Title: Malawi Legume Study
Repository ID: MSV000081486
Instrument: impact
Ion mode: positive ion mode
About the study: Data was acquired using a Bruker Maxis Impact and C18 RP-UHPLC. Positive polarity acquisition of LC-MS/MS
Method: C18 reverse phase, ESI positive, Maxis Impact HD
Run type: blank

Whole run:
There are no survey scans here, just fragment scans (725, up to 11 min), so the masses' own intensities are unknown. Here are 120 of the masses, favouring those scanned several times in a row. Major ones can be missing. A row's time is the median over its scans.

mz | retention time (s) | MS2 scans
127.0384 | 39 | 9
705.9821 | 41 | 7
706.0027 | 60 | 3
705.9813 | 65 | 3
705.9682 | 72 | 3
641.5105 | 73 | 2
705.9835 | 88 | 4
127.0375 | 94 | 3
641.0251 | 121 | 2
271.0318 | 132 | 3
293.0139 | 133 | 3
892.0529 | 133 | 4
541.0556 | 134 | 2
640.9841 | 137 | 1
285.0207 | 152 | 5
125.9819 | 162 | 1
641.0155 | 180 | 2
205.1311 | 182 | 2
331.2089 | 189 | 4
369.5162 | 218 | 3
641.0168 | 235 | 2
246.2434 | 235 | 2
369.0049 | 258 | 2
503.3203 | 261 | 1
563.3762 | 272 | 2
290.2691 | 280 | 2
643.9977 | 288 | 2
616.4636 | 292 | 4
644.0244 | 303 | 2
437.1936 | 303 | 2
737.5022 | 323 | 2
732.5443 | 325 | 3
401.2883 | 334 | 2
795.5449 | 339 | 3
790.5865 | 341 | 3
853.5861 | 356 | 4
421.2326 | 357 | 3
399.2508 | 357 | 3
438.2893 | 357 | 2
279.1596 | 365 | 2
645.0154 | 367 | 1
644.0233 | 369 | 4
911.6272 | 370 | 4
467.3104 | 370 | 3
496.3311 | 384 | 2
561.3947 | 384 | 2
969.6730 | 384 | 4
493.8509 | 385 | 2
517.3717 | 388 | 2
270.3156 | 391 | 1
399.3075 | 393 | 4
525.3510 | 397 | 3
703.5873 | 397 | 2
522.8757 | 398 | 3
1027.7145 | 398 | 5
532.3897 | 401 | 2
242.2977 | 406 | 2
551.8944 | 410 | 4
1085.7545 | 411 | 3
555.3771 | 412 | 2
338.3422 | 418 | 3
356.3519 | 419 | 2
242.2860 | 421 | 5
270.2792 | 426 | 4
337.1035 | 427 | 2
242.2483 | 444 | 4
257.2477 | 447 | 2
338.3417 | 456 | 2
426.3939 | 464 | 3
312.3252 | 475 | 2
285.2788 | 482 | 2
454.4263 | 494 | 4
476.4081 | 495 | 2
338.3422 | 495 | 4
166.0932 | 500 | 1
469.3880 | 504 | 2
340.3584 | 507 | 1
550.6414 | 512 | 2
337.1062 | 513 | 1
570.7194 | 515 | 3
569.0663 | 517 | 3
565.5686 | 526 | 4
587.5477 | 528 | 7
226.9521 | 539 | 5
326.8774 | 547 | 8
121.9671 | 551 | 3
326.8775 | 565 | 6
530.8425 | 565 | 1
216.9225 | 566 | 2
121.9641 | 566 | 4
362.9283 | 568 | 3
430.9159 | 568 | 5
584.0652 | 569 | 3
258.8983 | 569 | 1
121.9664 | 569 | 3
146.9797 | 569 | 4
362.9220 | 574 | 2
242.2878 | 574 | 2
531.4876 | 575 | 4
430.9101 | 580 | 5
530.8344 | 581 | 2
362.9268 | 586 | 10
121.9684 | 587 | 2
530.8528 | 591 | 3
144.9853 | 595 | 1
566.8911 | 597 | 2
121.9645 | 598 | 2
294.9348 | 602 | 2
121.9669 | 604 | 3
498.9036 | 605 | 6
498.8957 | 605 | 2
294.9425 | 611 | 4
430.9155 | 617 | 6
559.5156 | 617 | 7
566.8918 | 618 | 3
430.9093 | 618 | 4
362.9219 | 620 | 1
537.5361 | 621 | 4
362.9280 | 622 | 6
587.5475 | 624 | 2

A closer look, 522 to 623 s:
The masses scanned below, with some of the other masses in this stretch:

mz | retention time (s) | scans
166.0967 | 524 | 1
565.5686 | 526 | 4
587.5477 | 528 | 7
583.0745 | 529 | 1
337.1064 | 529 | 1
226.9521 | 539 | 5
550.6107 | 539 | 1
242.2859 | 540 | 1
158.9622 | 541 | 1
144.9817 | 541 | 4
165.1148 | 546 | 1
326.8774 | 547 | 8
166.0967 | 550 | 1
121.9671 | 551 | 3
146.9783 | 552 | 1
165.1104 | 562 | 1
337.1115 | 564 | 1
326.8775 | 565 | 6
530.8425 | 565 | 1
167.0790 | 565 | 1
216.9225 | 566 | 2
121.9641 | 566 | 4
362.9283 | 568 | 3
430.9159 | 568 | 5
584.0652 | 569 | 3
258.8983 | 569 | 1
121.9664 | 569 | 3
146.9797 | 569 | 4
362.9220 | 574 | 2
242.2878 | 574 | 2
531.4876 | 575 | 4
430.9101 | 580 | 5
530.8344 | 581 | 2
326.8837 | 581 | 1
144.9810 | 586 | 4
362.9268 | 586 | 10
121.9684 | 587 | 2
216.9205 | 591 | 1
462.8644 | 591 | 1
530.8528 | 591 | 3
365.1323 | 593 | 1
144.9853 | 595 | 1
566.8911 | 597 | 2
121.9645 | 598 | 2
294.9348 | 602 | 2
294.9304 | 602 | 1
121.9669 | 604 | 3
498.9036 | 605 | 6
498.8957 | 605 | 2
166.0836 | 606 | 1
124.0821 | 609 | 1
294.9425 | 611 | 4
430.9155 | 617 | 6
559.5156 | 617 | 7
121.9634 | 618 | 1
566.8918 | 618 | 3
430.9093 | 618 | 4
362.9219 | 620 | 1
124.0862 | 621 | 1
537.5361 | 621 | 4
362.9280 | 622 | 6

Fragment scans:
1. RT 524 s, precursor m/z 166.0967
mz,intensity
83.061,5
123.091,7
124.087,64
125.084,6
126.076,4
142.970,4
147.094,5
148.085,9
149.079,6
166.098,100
Likely formula C8H11N3O ([M+H]+, ion C8H12N3O+). (p = 0.95).
Peak formulas, by exact mass: 166.098 C8H12N3O+ precursor; 124.087 C6H10N3+ (loss of C2H2O); 123.091 C7H11N2+ (loss of HNCO); 83.061 C4H7N2+ (loss of C4H5NO)

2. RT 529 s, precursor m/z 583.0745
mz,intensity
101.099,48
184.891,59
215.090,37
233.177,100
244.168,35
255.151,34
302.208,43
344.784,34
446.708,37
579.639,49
Reads as inorganic or metal-containing ion. This scan alone may not settle the call. (p = 0.74)

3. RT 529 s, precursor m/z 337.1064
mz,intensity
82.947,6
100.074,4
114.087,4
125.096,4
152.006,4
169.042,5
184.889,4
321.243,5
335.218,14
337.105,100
Tentative composition C18H18NaO5+. This scan alone may not settle the call.

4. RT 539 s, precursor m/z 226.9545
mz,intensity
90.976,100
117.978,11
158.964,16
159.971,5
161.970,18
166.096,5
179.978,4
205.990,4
Reads as salt cluster ion. (p = 0.80)

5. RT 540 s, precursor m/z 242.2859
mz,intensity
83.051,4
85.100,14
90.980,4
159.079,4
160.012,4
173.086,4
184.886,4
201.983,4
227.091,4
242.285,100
Tentative composition C16H36N+. This scan alone may not settle the call.

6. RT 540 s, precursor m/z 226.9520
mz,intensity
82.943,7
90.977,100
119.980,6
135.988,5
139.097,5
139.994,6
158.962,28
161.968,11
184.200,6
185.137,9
Reads as salt cluster ion. (p = 0.80)

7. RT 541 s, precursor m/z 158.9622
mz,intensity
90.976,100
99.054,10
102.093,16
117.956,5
Reads as salt cluster ion. (p = 0.97)

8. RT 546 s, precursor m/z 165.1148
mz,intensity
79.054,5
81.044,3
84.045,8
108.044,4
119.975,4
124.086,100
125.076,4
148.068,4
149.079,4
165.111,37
Ion formula C8H13N4+; adduct and structure open. (p = 0.96).
Peak formulas, by exact mass: 124.086 C6H10N3+ (loss of C2H3N); 79.054 C6H7+ (loss of C2H6N4)

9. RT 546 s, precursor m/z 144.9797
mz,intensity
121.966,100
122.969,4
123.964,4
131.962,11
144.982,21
Reads as inorganic or metal-containing ion. This scan alone may not settle the call. (p = 0.50)

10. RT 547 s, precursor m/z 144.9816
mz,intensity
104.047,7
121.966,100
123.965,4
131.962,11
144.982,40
Reads as inorganic or metal-containing ion. (p = 0.80)

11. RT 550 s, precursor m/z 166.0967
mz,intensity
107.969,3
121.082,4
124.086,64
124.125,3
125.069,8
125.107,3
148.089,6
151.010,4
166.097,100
Tentative composition C8H12N3O+. This scan alone may not settle the call. (p = 0.73).
Peak formulas, by exact mass: 166.097 C8H12N3O+ precursor; 124.086 C6H10N3+ (loss of C2H2O)

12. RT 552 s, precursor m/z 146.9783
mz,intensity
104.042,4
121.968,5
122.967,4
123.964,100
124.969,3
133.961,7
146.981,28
Reads as inorganic or metal-containing ion. (p = 0.80)

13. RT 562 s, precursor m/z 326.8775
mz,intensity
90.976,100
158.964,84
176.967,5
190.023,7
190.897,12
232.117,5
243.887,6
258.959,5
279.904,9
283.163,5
Reads as inorganic or metal-containing ion. (p = 0.80)

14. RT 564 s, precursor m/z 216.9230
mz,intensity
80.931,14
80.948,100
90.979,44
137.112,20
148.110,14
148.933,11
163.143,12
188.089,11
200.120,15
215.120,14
Likely salt cluster ion: C2H2O4ClNa4+. (p = 0.97)

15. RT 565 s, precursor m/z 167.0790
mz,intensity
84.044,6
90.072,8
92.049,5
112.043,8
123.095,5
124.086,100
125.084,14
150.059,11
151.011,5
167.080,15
Small ions: 84.044 C4H6NO+.

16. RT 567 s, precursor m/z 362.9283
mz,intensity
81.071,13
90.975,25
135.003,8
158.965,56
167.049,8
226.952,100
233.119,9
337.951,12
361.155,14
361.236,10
Reads as salt cluster ion. (p = 0.80)

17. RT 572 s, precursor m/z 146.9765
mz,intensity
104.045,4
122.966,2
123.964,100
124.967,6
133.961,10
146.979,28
Reads as inorganic or metal-containing ion. (p = 0.80)

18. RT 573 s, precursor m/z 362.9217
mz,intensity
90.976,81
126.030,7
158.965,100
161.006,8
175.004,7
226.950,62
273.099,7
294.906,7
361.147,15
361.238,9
Reads as inorganic or metal-containing ion. (p = 0.80)

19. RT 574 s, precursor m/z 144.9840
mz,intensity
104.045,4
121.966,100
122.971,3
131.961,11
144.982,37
Tentative composition C5H2N2NaS+. This scan alone may not settle the call. Much of the strong signal is not assigned to this ion.

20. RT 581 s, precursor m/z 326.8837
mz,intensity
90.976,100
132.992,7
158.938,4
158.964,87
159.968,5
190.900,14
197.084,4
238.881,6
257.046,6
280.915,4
Reads as inorganic or metal-containing ion. This scan alone may not settle the call. (p = 0.69)

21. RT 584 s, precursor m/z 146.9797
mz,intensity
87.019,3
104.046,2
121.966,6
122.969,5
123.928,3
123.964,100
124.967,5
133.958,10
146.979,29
Reads as inorganic or metal-containing ion. (p = 0.80)

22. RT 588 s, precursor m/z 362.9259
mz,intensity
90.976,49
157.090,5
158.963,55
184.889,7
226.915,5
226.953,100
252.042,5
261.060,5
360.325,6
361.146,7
Reads as salt cluster ion. (p = 0.80)

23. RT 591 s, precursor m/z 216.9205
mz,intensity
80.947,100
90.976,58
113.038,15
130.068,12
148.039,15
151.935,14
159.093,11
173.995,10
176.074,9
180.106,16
Tentative composition C5H4Cl3O3+. This scan alone may not settle the call.

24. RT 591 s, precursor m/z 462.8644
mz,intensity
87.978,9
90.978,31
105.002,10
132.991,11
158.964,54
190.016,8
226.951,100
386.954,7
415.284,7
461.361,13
Reads as inorganic or metal-containing ion. This scan alone may not settle the call. (p = 0.70)

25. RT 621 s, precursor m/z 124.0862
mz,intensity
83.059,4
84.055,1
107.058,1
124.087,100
Ion formula C6H10N3+; adduct and structure open. (p = 0.99). Likely class: Diazines.
Peak formulas, by exact mass: 124.087 C6H10N3+ precursor; 84.055 C3H6N3+ (loss of C3H4); 83.059 C4H7N2+ (loss of C2H3N)

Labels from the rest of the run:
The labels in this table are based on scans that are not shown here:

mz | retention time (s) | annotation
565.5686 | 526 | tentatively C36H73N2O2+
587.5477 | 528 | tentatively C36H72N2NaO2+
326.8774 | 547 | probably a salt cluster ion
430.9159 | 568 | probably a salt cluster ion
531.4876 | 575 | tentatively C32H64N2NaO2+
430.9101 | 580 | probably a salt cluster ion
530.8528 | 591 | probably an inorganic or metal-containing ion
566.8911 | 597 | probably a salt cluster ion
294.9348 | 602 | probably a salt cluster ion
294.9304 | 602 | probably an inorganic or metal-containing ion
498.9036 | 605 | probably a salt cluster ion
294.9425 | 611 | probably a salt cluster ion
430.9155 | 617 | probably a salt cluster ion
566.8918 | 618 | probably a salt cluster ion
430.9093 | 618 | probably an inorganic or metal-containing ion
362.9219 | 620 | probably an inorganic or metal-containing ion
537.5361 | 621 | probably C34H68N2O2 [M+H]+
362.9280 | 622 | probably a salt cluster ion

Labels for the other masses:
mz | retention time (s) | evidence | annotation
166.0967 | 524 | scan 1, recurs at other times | probably C8H11N3O [M+H]+ (perhaps background, or a peak's tail)
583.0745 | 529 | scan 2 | probably an inorganic or metal-containing ion
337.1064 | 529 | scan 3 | tentatively C18H18NaO5+
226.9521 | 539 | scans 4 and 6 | probably a salt cluster ion
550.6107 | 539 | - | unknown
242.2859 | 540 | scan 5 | tentatively C16H36N+
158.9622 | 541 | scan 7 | probably a salt cluster ion
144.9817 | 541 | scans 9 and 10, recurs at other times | probably an inorganic or metal-containing ion (perhaps background, or a peak's tail)
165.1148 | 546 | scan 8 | C8H13N4+
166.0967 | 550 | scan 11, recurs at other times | tentatively C8H12N3O+ (perhaps background, or a peak's tail)
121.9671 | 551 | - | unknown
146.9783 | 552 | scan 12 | probably an inorganic or metal-containing ion
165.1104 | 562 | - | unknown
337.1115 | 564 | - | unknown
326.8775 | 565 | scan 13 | probably an inorganic or metal-containing ion
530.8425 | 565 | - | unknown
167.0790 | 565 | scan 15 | unknown
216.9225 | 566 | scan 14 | probably a salt cluster ion
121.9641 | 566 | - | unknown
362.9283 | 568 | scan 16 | probably a salt cluster ion
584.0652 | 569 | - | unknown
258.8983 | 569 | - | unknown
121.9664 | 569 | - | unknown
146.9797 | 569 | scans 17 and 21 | probably an inorganic or metal-containing ion
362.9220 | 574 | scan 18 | probably an inorganic or metal-containing ion
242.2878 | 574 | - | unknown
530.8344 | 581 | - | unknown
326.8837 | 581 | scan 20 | probably an inorganic or metal-containing ion
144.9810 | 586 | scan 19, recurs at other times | tentatively C5H2N2NaS+ (the spectrum may be mixed) (perhaps background, or a peak's tail)
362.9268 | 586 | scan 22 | probably a salt cluster ion
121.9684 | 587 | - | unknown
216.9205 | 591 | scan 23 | tentatively C5H4Cl3O3+
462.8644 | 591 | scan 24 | probably an inorganic or metal-containing ion
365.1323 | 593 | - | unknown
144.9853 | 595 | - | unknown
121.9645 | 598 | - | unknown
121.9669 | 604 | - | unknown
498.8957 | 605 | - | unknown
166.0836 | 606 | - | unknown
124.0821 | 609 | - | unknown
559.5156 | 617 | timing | probably [M+Na]+ of the molecule that gives 537.5361 (C34H68N2O2)
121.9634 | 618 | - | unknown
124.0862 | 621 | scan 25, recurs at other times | C6H10N3+ (perhaps background, or a peak's tail)

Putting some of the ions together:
- At 621 s, 2 masses probably come from one molecule, C34H68N2O2: 537.5361 [M+H]+ and 559.5156 [M+Na]+.